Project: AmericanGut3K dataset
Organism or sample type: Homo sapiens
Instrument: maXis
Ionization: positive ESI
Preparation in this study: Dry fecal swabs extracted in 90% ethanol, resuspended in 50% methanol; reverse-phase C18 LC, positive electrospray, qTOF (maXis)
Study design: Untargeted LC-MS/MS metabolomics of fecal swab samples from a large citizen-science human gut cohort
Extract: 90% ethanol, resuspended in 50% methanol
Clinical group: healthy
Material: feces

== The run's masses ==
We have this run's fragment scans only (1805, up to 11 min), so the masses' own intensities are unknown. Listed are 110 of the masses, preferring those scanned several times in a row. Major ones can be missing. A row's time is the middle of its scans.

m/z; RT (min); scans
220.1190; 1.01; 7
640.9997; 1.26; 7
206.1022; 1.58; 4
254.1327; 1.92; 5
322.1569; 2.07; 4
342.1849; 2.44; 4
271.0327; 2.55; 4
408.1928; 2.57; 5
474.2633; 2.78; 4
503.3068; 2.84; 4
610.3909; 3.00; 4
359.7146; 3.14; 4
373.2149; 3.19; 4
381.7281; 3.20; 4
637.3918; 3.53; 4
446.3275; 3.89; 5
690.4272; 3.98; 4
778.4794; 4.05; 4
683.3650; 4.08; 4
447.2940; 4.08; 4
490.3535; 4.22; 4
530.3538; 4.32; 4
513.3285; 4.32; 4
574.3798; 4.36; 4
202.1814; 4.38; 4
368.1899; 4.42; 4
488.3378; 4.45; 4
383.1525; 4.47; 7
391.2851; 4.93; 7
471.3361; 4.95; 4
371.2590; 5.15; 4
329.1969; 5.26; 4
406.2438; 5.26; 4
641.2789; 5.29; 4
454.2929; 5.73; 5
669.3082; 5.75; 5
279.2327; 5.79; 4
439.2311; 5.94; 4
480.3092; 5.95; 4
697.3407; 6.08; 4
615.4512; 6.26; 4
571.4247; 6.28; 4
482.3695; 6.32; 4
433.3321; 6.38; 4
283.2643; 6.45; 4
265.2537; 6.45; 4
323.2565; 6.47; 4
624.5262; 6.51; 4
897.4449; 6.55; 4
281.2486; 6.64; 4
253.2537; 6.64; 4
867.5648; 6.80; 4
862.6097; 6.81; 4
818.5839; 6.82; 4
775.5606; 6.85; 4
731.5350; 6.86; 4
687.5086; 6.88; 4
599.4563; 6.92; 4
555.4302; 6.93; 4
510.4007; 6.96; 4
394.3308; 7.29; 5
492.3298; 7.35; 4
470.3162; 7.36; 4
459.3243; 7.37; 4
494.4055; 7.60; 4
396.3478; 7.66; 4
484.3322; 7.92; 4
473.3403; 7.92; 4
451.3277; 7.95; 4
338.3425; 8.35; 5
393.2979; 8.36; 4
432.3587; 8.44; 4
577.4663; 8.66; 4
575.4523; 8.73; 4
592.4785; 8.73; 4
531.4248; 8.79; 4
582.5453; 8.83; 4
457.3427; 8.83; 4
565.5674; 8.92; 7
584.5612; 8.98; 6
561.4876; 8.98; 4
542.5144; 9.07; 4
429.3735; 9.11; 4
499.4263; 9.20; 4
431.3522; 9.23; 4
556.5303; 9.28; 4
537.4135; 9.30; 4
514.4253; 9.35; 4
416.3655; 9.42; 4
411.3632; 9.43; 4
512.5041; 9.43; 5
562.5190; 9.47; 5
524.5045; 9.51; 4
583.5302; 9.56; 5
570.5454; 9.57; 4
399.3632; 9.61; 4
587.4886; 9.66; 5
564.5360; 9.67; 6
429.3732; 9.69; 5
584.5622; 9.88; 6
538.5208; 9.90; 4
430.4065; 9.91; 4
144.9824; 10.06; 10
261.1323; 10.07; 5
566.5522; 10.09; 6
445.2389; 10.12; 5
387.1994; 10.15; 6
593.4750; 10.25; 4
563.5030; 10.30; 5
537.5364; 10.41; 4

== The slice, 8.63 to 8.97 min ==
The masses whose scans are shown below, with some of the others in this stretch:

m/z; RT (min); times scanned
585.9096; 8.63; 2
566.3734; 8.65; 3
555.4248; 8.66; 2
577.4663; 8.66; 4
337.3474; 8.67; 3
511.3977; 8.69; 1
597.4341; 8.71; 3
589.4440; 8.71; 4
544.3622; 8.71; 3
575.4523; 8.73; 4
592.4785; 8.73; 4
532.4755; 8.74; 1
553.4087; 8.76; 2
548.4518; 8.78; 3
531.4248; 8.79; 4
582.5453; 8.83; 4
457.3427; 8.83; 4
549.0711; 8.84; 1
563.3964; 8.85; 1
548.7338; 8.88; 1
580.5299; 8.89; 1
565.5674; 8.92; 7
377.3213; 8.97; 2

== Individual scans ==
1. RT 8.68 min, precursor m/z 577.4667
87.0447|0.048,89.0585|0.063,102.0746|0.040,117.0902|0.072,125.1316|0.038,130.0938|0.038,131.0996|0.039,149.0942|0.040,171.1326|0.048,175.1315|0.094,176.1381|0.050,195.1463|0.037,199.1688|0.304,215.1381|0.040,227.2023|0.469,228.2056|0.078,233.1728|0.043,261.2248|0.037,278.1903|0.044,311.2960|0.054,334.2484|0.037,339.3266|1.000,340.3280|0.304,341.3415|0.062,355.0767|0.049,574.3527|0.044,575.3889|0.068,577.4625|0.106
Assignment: Ion formula probably C32H65O8+. A better scan would help confirm this. Confidence 0.78.
Structure candidates for C32H64O8 [M+H]+, most likely first:
CCCCCCCCCCCCCCCCCC(=O)OCCCCOCCOCCOCCOCCOCCO, p=0.14
CCCCCCCCC=CCCCCCCCCOCCOCCOCCOCCOCCOCCOCCO, p=0.04
not listed, p=0.82
Peak assignments:
m/z 87.0447 C4H7O2+
m/z 227.2023 C14H27O2+
m/z 311.2960 C20H39O2+
m/z 339.3266 C22H43O2+
m/z 341.3415 C22H45O2+

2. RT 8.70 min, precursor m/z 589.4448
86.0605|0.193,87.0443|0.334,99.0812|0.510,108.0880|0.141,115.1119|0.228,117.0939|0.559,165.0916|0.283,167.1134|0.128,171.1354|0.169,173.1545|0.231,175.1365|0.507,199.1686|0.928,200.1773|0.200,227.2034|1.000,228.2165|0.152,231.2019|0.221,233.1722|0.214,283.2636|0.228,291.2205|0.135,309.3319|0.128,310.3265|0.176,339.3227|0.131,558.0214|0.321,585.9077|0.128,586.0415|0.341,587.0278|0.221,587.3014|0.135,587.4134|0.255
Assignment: Ion formula probably C36H61O6+. A better scan would help confirm this. Some main peaks are unassigned, so the spectrum may be mixed.

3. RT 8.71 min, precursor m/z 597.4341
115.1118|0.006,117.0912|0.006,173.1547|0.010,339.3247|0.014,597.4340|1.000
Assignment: Ion formula probably C32H62NaO8+. This ion alone may not settle the call. Confidence 0.79.
Peak assignments:
m/z 115.1118 C7H15O+
m/z 117.0912 C6H13O2+
m/z 173.1547 C10H21O2+
m/z 597.4340 precursor

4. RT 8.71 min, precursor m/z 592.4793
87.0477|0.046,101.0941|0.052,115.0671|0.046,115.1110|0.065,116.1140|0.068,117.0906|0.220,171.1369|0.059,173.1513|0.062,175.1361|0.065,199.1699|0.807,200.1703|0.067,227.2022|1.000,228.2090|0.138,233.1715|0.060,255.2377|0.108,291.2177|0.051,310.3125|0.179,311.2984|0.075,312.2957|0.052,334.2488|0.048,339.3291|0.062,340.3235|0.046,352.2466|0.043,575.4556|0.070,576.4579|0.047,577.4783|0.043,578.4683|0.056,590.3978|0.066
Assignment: Ion formula probably C32H66NO8+. A better scan would help confirm this. Confidence 0.80.
Peak assignments:
m/z 117.0906 C6H13O2+
m/z 199.1699 C12H23O2+
m/z 227.2022 C14H27O2+
m/z 291.2177 C15H31O5+
m/z 310.3125 C20H40NO+
m/z 339.3291 C22H43O2+
m/z 340.3235 C21H42NO2+
m/z 575.4556 C32H63O8+
m/z 578.4683 C31H64NO8+

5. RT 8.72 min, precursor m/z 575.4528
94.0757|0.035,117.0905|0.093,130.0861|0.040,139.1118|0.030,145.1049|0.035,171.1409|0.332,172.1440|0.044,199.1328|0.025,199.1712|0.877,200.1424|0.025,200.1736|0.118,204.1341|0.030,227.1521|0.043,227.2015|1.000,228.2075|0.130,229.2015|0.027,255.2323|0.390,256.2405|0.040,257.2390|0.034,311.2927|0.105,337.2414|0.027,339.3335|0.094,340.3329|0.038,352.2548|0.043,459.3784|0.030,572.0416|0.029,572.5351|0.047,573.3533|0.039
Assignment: Composition C32H63O8+; not identified further. A better scan would help confirm this. Confidence 0.92.
Structure candidates for C32H62O8 [M+H]+, most likely first:
CCCCCCCCCCCC(=O)OCCOCCOCCOCCOCCOC(=O)CCCCCCCCC, p=0.10
not listed, p=0.90
Peak assignments:
m/z 199.1712 C12H23O2+
m/z 227.2015 C14H27O2+
m/z 255.2323 C16H31O2+

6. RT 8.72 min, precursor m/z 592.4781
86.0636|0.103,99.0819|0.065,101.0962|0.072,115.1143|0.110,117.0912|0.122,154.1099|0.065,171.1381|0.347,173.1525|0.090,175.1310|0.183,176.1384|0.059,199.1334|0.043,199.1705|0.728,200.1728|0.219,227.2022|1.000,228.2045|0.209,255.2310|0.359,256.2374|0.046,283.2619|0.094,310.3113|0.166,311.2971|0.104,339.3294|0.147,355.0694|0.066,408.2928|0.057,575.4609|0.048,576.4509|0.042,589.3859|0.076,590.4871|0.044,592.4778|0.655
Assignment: Ion formula probably C32H66NO8+. This ion alone may not settle the call. Confidence 0.83.
Peak assignments:
m/z 99.0819 C6H11O+
m/z 101.0962 C6H13O+
m/z 117.0912 C6H13O2+
m/z 171.1381 C10H19O2+
m/z 199.1334 C11H19O3+
m/z 199.1705 C12H23O2+
m/z 227.2022 C14H27O2+
m/z 310.3113 C20H40NO+
m/z 311.2971 C20H39O2+
m/z 339.3294 C22H43O2+
m/z 576.4509 C31H62NO8+
m/z 592.4778 precursor

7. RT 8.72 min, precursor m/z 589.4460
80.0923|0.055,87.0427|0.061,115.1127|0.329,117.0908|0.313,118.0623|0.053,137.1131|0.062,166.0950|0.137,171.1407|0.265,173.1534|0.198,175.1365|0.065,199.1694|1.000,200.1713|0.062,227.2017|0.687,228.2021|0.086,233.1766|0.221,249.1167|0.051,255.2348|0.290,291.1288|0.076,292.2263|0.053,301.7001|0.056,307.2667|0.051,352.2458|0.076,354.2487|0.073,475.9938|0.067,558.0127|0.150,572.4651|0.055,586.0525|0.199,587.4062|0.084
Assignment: Ion formula probably C36H61O6+. A better scan would help confirm this. Confidence 0.79.
Peak assignments:
m/z 115.1127 C7H15O+
m/z 117.0908 C6H13O2+
m/z 173.1534 C10H21O2+
m/z 199.1694 C12H23O2+
m/z 227.2017 C14H27O2+
m/z 233.1766 C12H25O4+
m/z 255.2348 C16H31O2+
m/z 307.2667 C20H35O2+

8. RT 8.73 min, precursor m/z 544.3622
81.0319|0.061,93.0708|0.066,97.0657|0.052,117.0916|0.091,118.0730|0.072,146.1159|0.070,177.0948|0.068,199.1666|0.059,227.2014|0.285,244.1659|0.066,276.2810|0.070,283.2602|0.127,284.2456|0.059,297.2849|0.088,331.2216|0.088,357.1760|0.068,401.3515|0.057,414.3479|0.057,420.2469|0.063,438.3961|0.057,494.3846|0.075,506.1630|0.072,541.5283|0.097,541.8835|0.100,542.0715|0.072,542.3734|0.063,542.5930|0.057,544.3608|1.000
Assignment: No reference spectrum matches. No confident formula. Fragments with one fitting formula: 97.0657 C6H9O+, 93.0708 C7H9+.

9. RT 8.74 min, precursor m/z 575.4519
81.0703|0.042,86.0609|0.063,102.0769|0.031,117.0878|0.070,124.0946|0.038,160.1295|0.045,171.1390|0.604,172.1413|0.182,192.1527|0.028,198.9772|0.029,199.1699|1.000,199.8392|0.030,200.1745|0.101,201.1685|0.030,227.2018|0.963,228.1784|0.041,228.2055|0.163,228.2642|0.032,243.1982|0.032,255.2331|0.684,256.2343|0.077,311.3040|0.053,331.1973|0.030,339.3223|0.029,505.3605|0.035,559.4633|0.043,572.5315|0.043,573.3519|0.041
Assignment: Ion formula probably C32H63O8+. Confidence 0.64.
Structure candidates for C32H62O8 [M+H]+, most likely first:
CCCCCCCCCCCCCC(=O)OCCOCCOCCOCCOCCOC(=O)CCCCCCC (in silico), p=0.16
not listed, p=0.84
Peak assignments:
m/z 81.0703 C6H9+
m/z 171.1390 C10H19O2+
m/z 199.1699 C12H23O2+
m/z 227.2018 C14H27O2+
m/z 255.2331 C16H31O2+

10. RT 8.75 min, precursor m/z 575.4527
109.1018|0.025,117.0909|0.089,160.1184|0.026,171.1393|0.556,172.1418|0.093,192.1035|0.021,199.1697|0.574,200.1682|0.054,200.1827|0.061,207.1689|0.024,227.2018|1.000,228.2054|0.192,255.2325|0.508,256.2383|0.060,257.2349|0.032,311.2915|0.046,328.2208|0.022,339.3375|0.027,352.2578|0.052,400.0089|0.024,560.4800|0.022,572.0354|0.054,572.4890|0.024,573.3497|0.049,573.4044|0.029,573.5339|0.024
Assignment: Ion formula probably C32H63O8+. Confidence 0.64.
Structure candidates for C32H62O8 [M+H]+, most likely first:
CCCCCCCCCCCCCC(=O)OCCOCCOCCOCCOCCOC(=O)CCCCCCC (in silico), p=0.16
not listed, p=0.84
Peak assignments:
m/z 117.0909 C6H13O2+
m/z 171.1393 C10H19O2+
m/z 199.1697 C12H23O2+
m/z 227.2018 C14H27O2+
m/z 255.2325 C16H31O2+

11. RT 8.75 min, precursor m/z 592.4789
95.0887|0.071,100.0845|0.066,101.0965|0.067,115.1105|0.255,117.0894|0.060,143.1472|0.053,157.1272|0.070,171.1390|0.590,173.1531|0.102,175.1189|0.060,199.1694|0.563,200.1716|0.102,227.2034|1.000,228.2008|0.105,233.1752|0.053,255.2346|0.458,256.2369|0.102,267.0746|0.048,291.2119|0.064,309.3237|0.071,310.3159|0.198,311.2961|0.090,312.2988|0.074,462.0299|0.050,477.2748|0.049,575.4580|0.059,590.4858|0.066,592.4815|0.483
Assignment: Ion formula probably C32H66NO8+. This ion alone may not settle the call.

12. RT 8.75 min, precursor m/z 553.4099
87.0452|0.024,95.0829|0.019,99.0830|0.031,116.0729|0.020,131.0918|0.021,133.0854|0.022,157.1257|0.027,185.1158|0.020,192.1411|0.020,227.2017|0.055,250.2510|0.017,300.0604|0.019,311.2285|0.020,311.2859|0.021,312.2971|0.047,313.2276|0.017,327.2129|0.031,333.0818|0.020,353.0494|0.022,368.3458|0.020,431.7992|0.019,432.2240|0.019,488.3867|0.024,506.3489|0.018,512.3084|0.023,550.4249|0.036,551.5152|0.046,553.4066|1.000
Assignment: Ion formula probably C30H58NaO7+. This ion alone may not settle the call.

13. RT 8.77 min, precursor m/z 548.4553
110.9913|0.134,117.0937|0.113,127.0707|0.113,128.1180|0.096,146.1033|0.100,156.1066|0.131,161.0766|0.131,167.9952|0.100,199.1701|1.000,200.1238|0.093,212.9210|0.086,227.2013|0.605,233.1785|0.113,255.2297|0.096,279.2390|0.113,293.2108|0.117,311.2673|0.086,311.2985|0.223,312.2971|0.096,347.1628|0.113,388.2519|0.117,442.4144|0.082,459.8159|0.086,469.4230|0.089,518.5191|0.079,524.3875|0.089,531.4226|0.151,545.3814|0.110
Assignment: Ion formula probably C30H62NO7+. A better scan would help confirm this. Confidence 0.80.
Peak assignments:
m/z 199.1701 C12H23O2+
m/z 227.2013 C14H27O2+
m/z 233.1785 C15H23NO+•

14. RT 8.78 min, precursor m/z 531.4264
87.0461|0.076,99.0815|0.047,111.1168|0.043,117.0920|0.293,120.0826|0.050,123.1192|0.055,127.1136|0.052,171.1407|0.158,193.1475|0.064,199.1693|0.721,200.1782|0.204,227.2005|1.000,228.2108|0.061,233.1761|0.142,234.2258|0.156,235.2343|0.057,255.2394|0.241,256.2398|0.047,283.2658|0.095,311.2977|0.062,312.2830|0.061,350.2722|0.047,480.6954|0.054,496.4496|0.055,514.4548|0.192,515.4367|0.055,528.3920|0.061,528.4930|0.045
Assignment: Ion formula probably C30H59O7+. Confidence 0.74.
Peak assignments:
m/z 99.0815 C6H11O+
m/z 111.1168 C8H15+
m/z 117.0920 C6H13O2+
m/z 199.1693 C12H23O2+
m/z 227.2005 C14H27O2+
m/z 233.1761 C12H25O4+
m/z 283.2658 C18H35O2+
m/z 311.2977 C20H39O2+

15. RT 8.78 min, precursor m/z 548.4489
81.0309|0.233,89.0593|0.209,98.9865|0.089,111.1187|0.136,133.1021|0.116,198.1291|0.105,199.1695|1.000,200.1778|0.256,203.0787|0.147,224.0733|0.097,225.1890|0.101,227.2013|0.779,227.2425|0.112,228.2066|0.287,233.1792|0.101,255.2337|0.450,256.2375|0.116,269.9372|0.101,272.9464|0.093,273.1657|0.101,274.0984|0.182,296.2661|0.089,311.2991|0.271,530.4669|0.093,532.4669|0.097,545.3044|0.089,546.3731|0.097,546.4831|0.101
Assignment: Ion formula probably C30H62NO7+. A better scan would help confirm this. Confidence 0.80.
Peak assignments:
m/z 198.1291 C14H16N+
m/z 199.1695 C12H23O2+
m/z 227.2013 C14H27O2+
m/z 233.1792 C15H23NO+•
m/z 255.2337 C16H31O2+

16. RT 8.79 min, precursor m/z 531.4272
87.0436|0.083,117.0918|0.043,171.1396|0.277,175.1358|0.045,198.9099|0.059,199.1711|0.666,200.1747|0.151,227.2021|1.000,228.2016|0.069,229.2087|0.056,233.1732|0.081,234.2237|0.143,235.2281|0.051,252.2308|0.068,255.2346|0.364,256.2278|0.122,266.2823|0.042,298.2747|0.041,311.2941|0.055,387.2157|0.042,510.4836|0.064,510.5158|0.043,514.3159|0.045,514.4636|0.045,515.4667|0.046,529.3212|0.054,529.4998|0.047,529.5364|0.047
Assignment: Composition C30H59O7+; not identified further. A better scan would help confirm this. Confidence 0.93.
Peak assignments:
m/z 87.0436 C4H7O2+
m/z 117.0918 C6H13O2+
m/z 171.1396 C10H19O2+
m/z 199.1711 C12H23O2+
m/z 227.2021 C14H27O2+
m/z 255.2346 C16H31O2+
m/z 311.2941 C20H39O2+

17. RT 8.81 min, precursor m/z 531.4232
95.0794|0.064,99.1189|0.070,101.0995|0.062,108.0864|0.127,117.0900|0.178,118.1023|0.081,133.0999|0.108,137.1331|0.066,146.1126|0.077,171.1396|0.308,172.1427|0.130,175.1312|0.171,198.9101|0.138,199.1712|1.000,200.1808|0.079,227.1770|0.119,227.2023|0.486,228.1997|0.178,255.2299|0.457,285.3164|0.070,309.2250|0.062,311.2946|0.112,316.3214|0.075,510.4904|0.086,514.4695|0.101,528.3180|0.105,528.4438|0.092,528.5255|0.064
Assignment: Ion formula probably C30H59O7+. Confidence 0.59.
Peak assignments:
m/z 137.1331 C10H17+
m/z 171.1396 C10H19O2+
m/z 199.1712 C12H23O2+
m/z 227.2023 C14H27O2+
m/z 285.3164 C19H41O+
m/z 311.2946 C20H39O2+

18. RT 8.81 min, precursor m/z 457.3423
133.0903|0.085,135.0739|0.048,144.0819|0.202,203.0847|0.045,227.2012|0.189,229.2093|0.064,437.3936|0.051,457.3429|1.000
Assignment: Ion formula probably C28H45N2O3+. Confidence 0.74.
Structure candidates for C28H44N2O3 [M+H]+, most likely first:
O=C(O)CCCCCCCCCCCCCCCCC(=O)NCCc1c[nH]c2ccccc12 (in silico), p=0.18
not listed, p=0.82
Peak assignments:
m/z 144.0819 C10H10N+
m/z 227.2012 C14H27O2+
m/z 457.3429 precursor

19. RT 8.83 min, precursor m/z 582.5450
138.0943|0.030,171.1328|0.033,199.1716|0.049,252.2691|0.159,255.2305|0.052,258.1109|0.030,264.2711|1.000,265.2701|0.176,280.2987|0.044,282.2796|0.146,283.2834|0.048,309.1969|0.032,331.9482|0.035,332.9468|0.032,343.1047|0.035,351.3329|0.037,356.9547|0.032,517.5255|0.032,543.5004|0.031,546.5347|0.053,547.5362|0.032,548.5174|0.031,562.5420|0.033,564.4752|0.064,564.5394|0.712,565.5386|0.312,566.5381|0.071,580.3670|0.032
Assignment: A weak lead: Cer 36:1;O3, C36H71NO4, [M+H]+. A better scan would help confirm this. Confidence 0.69.
Peak assignments:
m/z 199.1716 C12H23O2+
m/z 252.2691 C17H34N+
m/z 264.2711 C18H34N+
m/z 282.2796 C18H36NO+
m/z 564.5394 C36H70NO3+

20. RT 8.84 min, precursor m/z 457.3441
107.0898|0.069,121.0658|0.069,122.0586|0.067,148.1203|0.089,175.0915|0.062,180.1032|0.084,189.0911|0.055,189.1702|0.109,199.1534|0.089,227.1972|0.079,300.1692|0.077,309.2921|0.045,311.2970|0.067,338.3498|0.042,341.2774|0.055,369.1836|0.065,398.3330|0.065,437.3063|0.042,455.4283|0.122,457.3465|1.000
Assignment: Ion formula probably C28H45N2O3+. A better scan would help confirm this.

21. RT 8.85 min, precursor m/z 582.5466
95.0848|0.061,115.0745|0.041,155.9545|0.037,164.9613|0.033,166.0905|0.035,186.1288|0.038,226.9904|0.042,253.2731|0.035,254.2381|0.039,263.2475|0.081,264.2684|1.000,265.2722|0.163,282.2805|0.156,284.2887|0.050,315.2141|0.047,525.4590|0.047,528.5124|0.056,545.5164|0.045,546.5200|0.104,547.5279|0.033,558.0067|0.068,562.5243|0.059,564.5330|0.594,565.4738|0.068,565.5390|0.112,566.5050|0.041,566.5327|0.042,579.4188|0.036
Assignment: C36H72NO4+; most likely C36H71NO4 as [M+H]+. No structure assigned. A better scan would help confirm this. Confidence 0.79.
Peak assignments:
m/z 264.2684 C18H34N+
m/z 282.2805 C18H36NO+

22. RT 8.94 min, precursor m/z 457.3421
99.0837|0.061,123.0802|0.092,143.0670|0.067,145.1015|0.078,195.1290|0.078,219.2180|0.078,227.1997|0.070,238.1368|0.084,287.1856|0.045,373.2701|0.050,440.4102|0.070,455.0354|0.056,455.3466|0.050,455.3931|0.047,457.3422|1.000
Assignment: Ion formula probably C28H45N2O3+.

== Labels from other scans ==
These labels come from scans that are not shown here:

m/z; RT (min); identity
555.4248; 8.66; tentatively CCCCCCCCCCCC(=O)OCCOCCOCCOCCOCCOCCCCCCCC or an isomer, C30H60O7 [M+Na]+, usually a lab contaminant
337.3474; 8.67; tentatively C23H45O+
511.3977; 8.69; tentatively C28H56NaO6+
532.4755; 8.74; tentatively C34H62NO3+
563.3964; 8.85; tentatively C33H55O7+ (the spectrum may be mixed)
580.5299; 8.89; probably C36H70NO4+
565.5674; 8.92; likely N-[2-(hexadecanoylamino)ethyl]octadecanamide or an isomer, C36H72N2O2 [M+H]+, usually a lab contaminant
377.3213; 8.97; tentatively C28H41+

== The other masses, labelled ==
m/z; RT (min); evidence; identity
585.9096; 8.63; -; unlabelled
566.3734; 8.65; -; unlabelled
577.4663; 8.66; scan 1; tentatively C32H65O8+
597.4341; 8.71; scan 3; tentatively C32H62NaO8+
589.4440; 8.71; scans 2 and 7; tentatively C36H61O6+ (the spectrum may be mixed)
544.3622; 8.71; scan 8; unlabelled
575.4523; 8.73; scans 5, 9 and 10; probably C32H63O8+
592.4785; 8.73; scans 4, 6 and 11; tentatively C32H66NO8+
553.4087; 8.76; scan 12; tentatively C30H58NaO7+
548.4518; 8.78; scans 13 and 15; tentatively C30H62NO7+
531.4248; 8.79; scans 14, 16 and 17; tentatively C30H59O7+
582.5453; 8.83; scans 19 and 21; tentatively Cer 36:1;O3, C36H71NO4 [M+H]+
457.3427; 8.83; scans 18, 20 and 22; tentatively C28H45N2O3+
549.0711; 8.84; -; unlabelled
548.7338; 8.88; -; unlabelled